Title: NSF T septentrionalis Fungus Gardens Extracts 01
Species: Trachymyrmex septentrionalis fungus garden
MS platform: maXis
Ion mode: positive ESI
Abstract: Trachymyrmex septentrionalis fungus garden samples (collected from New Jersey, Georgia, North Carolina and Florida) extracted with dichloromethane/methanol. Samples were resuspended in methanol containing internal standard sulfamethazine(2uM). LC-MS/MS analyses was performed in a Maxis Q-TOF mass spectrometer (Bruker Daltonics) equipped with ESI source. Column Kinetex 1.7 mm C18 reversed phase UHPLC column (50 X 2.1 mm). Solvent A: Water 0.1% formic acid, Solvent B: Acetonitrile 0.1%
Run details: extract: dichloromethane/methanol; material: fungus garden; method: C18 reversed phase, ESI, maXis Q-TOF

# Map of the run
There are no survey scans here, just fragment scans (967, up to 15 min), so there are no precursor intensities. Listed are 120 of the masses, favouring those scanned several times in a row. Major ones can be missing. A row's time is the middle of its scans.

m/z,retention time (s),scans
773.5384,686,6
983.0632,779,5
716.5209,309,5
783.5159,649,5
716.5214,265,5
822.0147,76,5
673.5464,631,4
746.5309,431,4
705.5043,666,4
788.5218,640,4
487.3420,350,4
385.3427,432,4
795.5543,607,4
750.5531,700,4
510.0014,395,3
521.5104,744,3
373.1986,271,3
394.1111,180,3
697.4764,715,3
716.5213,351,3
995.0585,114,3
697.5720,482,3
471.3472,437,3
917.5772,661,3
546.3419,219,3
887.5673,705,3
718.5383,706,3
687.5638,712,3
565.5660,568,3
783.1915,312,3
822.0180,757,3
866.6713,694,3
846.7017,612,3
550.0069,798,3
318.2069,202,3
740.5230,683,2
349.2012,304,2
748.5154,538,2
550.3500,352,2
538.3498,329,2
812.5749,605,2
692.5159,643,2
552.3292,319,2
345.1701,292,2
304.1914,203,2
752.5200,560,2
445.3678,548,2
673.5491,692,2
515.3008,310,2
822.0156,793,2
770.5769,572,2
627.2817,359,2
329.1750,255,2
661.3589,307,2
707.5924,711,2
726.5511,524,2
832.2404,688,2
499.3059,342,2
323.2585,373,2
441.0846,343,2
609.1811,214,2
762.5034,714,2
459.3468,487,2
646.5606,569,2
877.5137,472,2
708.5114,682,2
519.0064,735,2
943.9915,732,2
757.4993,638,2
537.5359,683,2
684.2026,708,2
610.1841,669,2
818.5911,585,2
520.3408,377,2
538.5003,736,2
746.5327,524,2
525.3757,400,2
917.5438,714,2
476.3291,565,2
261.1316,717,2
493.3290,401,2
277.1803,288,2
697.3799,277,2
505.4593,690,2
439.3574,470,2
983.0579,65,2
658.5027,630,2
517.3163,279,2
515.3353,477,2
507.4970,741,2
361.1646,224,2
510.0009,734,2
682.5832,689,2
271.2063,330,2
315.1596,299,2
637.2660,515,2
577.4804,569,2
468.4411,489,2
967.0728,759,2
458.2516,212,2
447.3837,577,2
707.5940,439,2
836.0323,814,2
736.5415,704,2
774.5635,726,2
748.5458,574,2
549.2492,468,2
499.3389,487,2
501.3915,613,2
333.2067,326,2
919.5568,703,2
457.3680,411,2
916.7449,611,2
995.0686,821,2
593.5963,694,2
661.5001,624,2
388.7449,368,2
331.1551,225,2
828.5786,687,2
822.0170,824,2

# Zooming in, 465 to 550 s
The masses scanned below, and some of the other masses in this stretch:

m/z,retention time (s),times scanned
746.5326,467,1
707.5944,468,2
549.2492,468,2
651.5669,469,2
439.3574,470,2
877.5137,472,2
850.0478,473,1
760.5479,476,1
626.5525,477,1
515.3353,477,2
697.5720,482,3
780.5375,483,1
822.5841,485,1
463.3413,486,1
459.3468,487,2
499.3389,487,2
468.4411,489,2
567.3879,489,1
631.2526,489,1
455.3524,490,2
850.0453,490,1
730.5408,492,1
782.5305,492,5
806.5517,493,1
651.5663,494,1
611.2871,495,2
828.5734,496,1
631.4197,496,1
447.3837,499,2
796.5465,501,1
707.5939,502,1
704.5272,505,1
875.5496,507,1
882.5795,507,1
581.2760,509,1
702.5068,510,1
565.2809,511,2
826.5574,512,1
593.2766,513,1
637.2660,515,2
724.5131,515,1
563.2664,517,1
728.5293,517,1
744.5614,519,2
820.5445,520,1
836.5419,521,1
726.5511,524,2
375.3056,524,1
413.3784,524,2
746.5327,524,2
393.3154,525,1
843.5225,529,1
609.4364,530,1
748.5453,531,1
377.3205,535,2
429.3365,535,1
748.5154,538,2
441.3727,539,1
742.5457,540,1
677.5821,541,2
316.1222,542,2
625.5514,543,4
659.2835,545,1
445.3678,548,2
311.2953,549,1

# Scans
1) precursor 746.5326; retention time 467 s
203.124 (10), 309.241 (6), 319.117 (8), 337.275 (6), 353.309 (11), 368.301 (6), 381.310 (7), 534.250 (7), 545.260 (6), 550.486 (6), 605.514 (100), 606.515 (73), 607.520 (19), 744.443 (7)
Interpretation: Ion formula probably C40H77NO9P+. (p = 0.74). Class: Glycerophospholipids.
Peak assignments:
- 309.241 = C19H33O3+
- 319.117 = C17H19O6+
- 353.309 = C25H39N+•
- 605.514 = C38H69O5+ loss of C2H8NO4P
- 606.515 = C38H71O3P+•

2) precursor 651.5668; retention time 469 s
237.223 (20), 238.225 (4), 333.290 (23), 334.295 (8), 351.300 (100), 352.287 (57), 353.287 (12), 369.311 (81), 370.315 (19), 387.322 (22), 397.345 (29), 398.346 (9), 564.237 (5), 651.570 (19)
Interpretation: Likely formula C39H74N2O5 ([M+H]+, ion C39H75N2O5+). (p = 0.98). Class: Carboxylic acids and derivatives.
Peak assignments:
- 333.290 = C21H37N2O+
- 351.300 = C21H39N2O2+
- 352.287 = C24H36N2+•
- 369.311 = C21H41N2O3+
- 387.322 = C21H43N2O4+
- 651.570 = C39H75N2O5+ (precursor)
Ranked candidates for C39H74N2O5 [M+H]+:
- CCCCCCCCC=CCCCCCCCC(=O)OC(CCCCCCCCCCCCC)CC(=O)NC(CCCN)C(=O)O (in silico), p=8%
- CCCCCCCCC=CCCCCCCCC(=O)OC(CCCCCCCC)CCCCCCC(=O)NC(CCCN)C(=O)O, p=7%
- not listed, p=85%

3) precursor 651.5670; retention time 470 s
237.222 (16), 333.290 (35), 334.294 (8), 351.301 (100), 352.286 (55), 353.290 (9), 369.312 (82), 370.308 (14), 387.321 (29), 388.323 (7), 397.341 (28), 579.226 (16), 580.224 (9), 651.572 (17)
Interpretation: Likely formula C39H74N2O5 ([M+H]+, ion C39H75N2O5+). (p = 0.98). Class: Carboxylic acids and derivatives.
Peak assignments:
- 333.290 = C21H37N2O+
- 351.301 = C21H39N2O2+
- 352.286 = C24H36N2+•
- 369.312 = C21H41N2O3+
- 387.321 = C21H43N2O4+
- 397.341 = C23H45N2O3+
- 651.572 = C39H75N2O5+ (precursor)
Ranked candidates for C39H74N2O5 [M+H]+:
- CCCCCCCCC=CCCCCCCCC(=O)OC(CCCCCCCCCCCCC)CC(=O)NC(CCCN)C(=O)O (in silico), p=8%
- CCCCCCCCC=CCCCCCCCC(=O)OC(CCCCCCCC)CCCCCCC(=O)NC(CCCN)C(=O)O, p=7%
- not listed, p=85%

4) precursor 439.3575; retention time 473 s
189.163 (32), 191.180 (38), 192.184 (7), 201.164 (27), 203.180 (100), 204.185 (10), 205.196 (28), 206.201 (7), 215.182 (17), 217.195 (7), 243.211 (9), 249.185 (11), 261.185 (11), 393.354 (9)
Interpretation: The ion is C30H47O2+. (p = 1.00). Class: Prenol lipids.
Peak assignments:
- 189.163 = C14H21+
- 191.180 = C14H23+
- 201.164 = C15H21+
- 203.180 = C15H23+
- 205.196 = C15H25+
- 217.195 = C16H25+
- 243.211 = C18H27+ loss of C12H20O2
- 249.185 = C16H25O2+ loss of C14H22
- 261.185 = C17H25O2+ loss of C13H22

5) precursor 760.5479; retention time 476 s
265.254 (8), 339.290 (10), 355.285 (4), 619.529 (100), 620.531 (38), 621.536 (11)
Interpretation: The ion is C41H79NO9P+. (p = 0.98). Class: Glycerophospholipids.
Peak assignments:
- 265.254 = C18H33O+
- 339.290 = C21H39O3+
- 355.285 = C21H39O4+
- 619.529 = C39H71O5+ loss of C2H8NO4P

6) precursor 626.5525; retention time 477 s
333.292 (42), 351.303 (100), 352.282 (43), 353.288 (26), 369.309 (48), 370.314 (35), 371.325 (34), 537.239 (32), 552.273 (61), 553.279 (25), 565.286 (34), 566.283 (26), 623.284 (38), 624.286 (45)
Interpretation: Ion formula probably C37H73N2O5+. The selected precursor is its M+1 isotope peak.

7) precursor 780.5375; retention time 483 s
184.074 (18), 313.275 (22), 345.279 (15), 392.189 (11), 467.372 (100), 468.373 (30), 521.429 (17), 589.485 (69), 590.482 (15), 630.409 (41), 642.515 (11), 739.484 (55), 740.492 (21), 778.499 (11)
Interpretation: Ion formula probably C40H79NO11P+.
Peak assignments:
- 313.275 = C19H37O3+
- 345.279 = C23H37O2+
- 467.372 = C28H51O5+
- 589.485 = C37H65O5+
- 590.482 = C37H67O3P+•

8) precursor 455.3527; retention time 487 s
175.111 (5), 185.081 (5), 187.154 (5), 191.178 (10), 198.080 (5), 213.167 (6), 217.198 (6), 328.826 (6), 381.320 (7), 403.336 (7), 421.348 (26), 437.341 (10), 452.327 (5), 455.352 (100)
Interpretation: Ion formula probably C30H47O3+.

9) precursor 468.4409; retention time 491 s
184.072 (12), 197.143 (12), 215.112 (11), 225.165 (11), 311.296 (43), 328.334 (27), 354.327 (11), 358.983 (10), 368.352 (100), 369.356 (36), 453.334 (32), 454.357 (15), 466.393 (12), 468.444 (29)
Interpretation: The ion is C29H58NO3+.

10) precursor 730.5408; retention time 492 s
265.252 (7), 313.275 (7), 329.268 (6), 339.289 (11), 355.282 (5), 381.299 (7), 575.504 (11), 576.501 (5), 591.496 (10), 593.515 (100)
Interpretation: Ion formula probably C40H77NO8P+. (p = 0.76).
Peak assignments:
- 265.252 = C18H33O+
- 329.268 = C19H37O4+
- 339.289 = C21H39O3+
- 355.282 = C21H39O4+
- 381.299 = C23H41O4+
- 575.504 = C37H67O4+ loss of C3H10NO4P
- 591.496 = C37H67O5+ loss of C3H10NO3P
- 593.515 = C37H69O5+ loss of C3H8NO3P

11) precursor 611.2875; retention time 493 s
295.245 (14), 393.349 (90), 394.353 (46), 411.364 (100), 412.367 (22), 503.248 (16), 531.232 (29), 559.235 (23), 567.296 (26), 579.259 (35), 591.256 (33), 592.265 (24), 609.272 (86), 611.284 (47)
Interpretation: Ion formula probably C35H39N4O6+. This scan alone may not settle the call.

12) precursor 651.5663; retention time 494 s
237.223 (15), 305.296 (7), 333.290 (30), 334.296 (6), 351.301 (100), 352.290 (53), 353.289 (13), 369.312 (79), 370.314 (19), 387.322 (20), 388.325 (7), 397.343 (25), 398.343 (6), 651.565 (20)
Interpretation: Likely formula C39H74N2O5 ([M+H]+, ion C39H75N2O5+). (p = 0.99). Class: Carboxylic acids and derivatives.
Peak assignments:
- 305.296 = C20H37N2+
- 333.290 = C21H37N2O+
- 334.296 = C18H40NO4+
- 351.301 = C21H39N2O2+
- 369.312 = C21H41N2O3+
- 387.322 = C21H43N2O4+
- 397.343 = C23H45N2O3+
- 651.565 = C39H75N2O5+ (precursor)
Ranked candidates for C39H74N2O5 [M+H]+:
- CCCCCCCCC=CCCCCCCCC(=O)OC(CCCCCCCCCCCCC)CC(=O)NC(CCCN)C(=O)O (in silico), p=8%
- CCCCCCCCC=CCCCCCCCC(=O)OC(CCCCCCCC)CCCCCCC(=O)NC(CCCN)C(=O)O, p=7%
- not listed, p=85%

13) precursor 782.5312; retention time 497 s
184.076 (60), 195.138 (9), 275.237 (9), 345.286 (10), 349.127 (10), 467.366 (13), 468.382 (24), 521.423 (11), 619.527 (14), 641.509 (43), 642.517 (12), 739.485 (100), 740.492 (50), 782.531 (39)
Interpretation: Ion formula probably C43H77NO9P+.

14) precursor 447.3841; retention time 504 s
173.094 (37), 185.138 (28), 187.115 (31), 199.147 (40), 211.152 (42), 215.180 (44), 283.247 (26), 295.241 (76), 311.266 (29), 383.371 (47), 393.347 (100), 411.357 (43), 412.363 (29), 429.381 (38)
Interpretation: The ion is C29H51O3+. This scan alone may not settle the call. Some main peaks are unassigned, so the spectrum may be mixed.

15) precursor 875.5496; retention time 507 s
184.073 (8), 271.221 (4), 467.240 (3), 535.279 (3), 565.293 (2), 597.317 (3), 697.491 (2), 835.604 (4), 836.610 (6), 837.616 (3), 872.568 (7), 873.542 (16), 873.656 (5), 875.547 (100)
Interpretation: Ion formula probably C46H81N2NaO10P+. This ion alone may not settle the call.

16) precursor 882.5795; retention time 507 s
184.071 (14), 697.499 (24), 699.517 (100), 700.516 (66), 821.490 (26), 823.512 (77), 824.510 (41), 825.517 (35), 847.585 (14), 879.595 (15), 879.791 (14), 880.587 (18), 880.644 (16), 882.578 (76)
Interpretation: Ion formula probably C46H86NNaO11P+. This ion alone may not settle the call. (p = 0.74).
Peak assignments:
- 823.512 = C43H77NaO11P+ loss of C3H9N
- 882.578 = C46H86NNaO11P+ (precursor)

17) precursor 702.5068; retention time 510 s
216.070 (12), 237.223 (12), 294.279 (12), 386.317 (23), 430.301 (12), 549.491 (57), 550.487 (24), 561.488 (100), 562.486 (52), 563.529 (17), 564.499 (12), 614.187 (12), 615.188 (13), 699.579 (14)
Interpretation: The ion is C38H73NO8P+. (p = 0.98). Class: Glycerophospholipids.
Peak assignments:
- 294.279 = C19H36NO+
- 561.488 = C36H65O4+ loss of C2H8NO4P
- 564.499 = C35H66NO4+ loss of C3H7O4P

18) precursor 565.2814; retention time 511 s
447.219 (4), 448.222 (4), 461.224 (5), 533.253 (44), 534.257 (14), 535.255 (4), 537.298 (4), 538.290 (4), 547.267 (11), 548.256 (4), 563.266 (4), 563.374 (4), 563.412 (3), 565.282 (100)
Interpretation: Likely formula C34H36N4O4 ([M+H]+, ion C34H37N4O4+). (p = 0.82). Class: Tetrapyrroles and derivatives. This scan alone may not settle the call.
Peak assignments:
- 448.222 = C26H30N3O4+ loss of C8H7N
- 533.253 = C33H33N4O3+ loss of CH4O
- 547.267 = C34H35N4O3+ loss of H2O
- 548.256 = C34H34N3O4+ loss of NH3
- 565.282 = C34H37N4O4+ (precursor)
Ranked candidates for C34H36N4O4 [M+H]+:
- C=Cc1c2[nH]c(c1C)C=C1NC(=C3c4[nH]c(c(C)c4C(=O)C3C(=O)OC)C=c3[nH]c(c(C=O)c3CC)=C2)C(CC)C1C, p=14%
- C=Cc1c2[nH]c(c1C)C=C1NC(=C3c4[nH]c(c(C)c4C(=O)C3C(=O)OC)C=c3[nH]c(c(C)c3C)=C2)C(CCC=O)C1C, p=8%
- C=CC1=C(C)c2cc3nc(c4c5[nH]c(cc6[nH]c(cc1n2)c(C)c6CC)c(C)c5COC4=O)C(CCC(=O)OC)C3C, p=5%
- not listed, p=73%

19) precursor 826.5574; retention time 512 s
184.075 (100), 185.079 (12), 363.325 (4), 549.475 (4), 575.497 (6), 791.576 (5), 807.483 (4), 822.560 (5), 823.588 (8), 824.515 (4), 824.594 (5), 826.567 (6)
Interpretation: Ion formula probably C45H81NO10P+. (p = 0.57). Class: Glycerophospholipids.
Peak assignments:
- 184.075 = C12H10NO+
- 363.325 = C24H43O2+
- 826.567 = C45H81NO10P+ (precursor)

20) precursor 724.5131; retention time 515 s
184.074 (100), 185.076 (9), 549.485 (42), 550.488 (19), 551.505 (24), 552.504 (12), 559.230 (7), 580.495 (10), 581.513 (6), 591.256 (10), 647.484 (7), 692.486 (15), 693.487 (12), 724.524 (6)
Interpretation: Ion formula probably C37H75NO10P+.

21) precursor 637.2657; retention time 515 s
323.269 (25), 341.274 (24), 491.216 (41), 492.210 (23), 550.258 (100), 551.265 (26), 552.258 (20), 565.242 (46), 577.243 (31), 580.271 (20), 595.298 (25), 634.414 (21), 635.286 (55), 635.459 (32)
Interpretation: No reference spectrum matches. No formula scored well. Precursor loses C2H4O2 to 577.243, C3H2O3 to 551.265.

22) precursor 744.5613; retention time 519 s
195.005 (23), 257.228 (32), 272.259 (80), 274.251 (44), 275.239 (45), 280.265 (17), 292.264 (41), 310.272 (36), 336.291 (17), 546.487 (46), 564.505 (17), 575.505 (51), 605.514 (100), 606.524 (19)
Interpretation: The ion is C41H78NO10+. (p = 0.91). Class: Sphingolipids.
Peak assignments:
- 272.259 = C16H34NO2+
- 274.251 = C19H32N+
- 292.264 = C19H34NO+
- 336.291 = C21H38NO2+
- 546.487 = C35H64NO3+ loss of C6H14O7
- 605.514 = C38H69O5+ loss of C3H9NO5

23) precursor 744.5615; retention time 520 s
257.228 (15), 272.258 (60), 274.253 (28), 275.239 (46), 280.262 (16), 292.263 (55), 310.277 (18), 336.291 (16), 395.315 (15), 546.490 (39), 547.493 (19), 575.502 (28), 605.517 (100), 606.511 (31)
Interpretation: The ion is C41H78NO10+. (p = 0.91). Class: Sphingolipids.
Peak assignments:
- 272.258 = C16H34NO2+
- 274.253 = C19H32N+
- 280.262 = C18H34NO+
- 292.263 = C19H34NO+
- 395.315 = C24H43O4+
- 546.490 = C35H64NO3+ loss of C6H14O7
- 575.502 = C37H67O4+ loss of C4H11NO6
- 606.511 = C37H68NO5+ loss of C4H10O5

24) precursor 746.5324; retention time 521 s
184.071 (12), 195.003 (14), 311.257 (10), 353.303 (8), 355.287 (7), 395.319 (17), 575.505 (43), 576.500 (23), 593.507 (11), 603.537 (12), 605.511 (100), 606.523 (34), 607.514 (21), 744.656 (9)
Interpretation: Ion formula probably C40H77NO9P+. (p = 0.81). Class: Glycerophospholipids.
Peak assignments:
- 311.257 = C19H35O3+
- 395.319 = C27H41NO+•
- 575.505 = C37H67O4+ loss of C3H10NO5P
- 576.500 = C36H66NO4+ loss of C4H11O5P
- 593.507 = C37H70O3P+ loss of C3H7NO6
- 603.537 = C39H71O4+ loss of CH6NO5P
- 605.511 = C38H69O5+ loss of C2H8NO4P
- 606.523 = C34H73NO5P+ loss of C6H4O4

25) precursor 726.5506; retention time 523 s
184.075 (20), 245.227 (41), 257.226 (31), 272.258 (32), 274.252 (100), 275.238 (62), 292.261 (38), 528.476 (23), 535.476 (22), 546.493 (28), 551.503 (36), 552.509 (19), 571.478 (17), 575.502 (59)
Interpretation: The ion is C41H76NO9+. (p = 0.98). Class: Sphingolipids.
Peak assignments:
- 184.075 = C12H10NO+
- 257.226 = C19H29+
- 272.258 = C16H34NO2+
- 274.252 = C19H32N+
- 528.476 = C35H62NO2+ loss of C6H14O7
- 551.503 = C35H67O4+ loss of C6H9NO5
- 575.502 = C37H67O4+ loss of C4H9NO5

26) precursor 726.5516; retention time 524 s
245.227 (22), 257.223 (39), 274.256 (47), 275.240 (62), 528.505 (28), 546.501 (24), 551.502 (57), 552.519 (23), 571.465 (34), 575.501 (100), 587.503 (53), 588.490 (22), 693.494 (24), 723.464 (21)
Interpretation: A weak lead: HexCer 35:2;O4, C41H77NO10, [M+H-H2O]+.

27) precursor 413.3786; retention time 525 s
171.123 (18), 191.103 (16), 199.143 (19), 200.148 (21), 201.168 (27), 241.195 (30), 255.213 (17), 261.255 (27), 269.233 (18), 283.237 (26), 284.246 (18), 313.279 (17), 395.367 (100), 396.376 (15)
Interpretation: Ion formula probably C29H49O+. Some main peaks are unassigned, so the spectrum may be mixed.

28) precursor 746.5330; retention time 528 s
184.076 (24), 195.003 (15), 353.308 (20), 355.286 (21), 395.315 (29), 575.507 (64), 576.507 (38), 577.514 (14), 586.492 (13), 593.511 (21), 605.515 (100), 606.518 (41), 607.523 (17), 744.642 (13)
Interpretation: Ion formula probably C40H77NO9P+. (p = 0.89). Class: Glycerophospholipids.
Peak assignments:
- 184.076 = C12H10NO+
- 353.308 = C25H39N+•
- 355.286 = C24H37NO+•
- 395.315 = C24H43O4+
- 586.492 = C34H69NO4P+ loss of C6H8O5
- 593.511 = C37H69O5+ loss of C3H8NO4P
- 605.515 = C38H69O5+ loss of C2H8NO4P

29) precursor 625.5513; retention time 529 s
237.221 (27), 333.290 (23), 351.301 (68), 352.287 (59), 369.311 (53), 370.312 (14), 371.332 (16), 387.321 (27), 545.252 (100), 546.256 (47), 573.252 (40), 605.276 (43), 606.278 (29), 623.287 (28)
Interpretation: The ion is C37H73N2O5+. Some main peaks are unassigned, so the spectrum may be mixed.

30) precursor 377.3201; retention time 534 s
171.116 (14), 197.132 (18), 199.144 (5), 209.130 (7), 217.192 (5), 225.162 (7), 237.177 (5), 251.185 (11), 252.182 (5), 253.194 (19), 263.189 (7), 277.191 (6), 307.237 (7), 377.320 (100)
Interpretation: Ion formula probably C28H41+.

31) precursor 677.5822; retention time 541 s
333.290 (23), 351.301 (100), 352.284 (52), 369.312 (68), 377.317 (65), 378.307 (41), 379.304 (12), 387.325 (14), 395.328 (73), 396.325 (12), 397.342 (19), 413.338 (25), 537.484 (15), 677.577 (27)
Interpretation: Tentatively CCCCCC=CCC=CCCCCCCCCCC(=O)OC(CCCCCCCC)CCCCCCC(=O)NC(CCCN)C(=O)O or a related isomer (C41H76N2O5, [M+H]+). (p = 0.52).
Peak assignments:
- 333.290 = C21H37N2O+
- 351.301 = C21H39N2O2+
- 352.284 = C21H38NO3+
- 369.312 = C21H41N2O3+
- 377.317 = C23H41N2O2+
- 387.325 = C26H43O2+
- 395.328 = C23H43N2O3+
- 397.342 = C23H45N2O3+
- 413.338 = C23H45N2O4+
- 677.577 = C41H77N2O5+ (precursor)
Ranked candidates for C41H76N2O5 [M+H]+:
- CCCCCC=CCC=CCCCCCCCCCC(=O)OC(CCCCCCCC)CCCCCCC(=O)NC(CCCN)C(=O)O, p=17%
- CCCCCC=CCC=CCCCCCCCCCC(=O)OC(CCCCCCC)CCCCCCCC(=O)NC(CCCN)C(=O)O (in silico), p=3%
- not listed, p=80%

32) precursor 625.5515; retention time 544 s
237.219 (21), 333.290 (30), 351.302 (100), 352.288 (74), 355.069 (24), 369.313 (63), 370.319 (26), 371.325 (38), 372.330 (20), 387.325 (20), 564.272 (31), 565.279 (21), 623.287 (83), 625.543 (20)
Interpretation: Ion formula probably C37H73N2O5+. This scan alone may not settle the call.

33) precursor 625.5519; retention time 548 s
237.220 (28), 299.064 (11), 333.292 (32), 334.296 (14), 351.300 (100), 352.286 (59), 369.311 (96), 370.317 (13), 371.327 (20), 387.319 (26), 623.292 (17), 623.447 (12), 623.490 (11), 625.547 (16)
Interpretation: Likely formula C37H72N2O5 ([M+H]+, ion C37H73N2O5+). (p = 0.95). Class: Carboxylic acids and derivatives.
Peak assignments:
- 351.300 = C21H39N2O2+
- 352.286 = C21H38NO3+
- 369.311 = C21H41N2O3+
- 371.327 = C21H43N2O3+
- 625.547 = C37H73N2O5+ (precursor)
Ranked candidates for C37H72N2O5 [M+H]+:
- CCCCCCCCCCCCCCCC(=O)OC(CCCCCCCCCCCCC)CC(=O)NC(CCCN)C(=O)O, p=14%
- CCCCCCCCCCCCCCCC(=O)OC(CCCCCCCC)CCCCCCC(=O)NC(CCCN)C(=O)O, p=4%
- not listed, p=82%

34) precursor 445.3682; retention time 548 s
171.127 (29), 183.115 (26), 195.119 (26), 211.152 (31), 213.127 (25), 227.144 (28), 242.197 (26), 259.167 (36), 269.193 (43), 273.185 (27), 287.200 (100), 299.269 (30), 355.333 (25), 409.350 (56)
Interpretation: Ion formula probably C29H49O3+.

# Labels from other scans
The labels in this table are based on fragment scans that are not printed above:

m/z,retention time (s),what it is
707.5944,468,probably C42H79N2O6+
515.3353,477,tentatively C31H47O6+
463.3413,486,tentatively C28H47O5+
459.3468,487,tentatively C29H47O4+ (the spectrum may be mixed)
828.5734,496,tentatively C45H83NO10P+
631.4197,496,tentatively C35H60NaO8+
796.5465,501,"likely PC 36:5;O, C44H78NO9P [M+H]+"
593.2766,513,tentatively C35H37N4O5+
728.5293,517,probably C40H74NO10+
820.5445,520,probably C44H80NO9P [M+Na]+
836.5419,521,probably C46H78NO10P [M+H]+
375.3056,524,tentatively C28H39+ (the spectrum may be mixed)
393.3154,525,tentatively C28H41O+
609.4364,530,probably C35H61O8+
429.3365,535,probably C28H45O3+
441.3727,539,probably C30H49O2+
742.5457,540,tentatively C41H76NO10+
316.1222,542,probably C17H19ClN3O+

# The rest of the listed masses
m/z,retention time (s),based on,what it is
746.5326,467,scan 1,tentatively C40H77NO9P+
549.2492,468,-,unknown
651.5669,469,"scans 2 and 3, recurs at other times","probably C39H74N2O5 [M+H]+ (perhaps background, or a peak's tail)"
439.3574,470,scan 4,C30H47O2+
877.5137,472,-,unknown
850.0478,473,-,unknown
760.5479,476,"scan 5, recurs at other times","C41H79NO9P+ (perhaps background, or a peak's tail)"
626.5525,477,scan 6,perhaps an isotope peak of C37H73N2O5+
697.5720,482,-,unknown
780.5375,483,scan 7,tentatively C40H79NO11P+
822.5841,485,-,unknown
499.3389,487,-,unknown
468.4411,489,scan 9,probably C29H58NO3+
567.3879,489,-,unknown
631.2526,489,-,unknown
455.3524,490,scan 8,tentatively C30H47O3+
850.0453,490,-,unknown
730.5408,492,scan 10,tentatively C40H77NO8P+
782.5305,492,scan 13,tentatively C43H77NO9P+
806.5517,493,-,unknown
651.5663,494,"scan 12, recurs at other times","probably C39H74N2O5 [M+H]+ (perhaps background, or a peak's tail)"
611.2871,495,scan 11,tentatively C35H39N4O6+
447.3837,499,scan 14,probably C29H51O3+ (the spectrum may be mixed)
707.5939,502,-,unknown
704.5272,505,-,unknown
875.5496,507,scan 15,tentatively C46H81N2NaO10P+
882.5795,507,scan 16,tentatively C46H86NNaO11P+
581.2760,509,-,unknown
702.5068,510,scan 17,C38H73NO8P+
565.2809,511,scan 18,probably C34H36N4O4 [M+H]+
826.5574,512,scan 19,tentatively C45H81NO10P+
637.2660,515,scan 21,unknown
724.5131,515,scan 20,tentatively C37H75NO10P+
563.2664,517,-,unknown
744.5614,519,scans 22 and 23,C41H78NO10+
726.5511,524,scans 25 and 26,"tentatively HexCer 35:2;O4, C41H77NO10 [M+H-H2O]+"
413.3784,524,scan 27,tentatively C29H49O+ (the spectrum may be mixed)
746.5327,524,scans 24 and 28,tentatively C40H77NO9P+
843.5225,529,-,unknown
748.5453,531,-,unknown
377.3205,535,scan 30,tentatively C28H41+
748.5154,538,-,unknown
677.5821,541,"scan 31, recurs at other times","tentatively CCCCCC=CCC=CCCCCCCCCCC(=O)OC(CCCCCCCC)CCCCCCC(=O)NC(CCCN)C(=O)O or an isomer, C41H76N2O5 [M+H]+ (perhaps background, or a peak's tail)"
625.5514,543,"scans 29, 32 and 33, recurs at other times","probably C37H72N2O5 [M+H]+ (perhaps background, or a peak's tail)"
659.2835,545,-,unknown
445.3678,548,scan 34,tentatively C29H49O3+
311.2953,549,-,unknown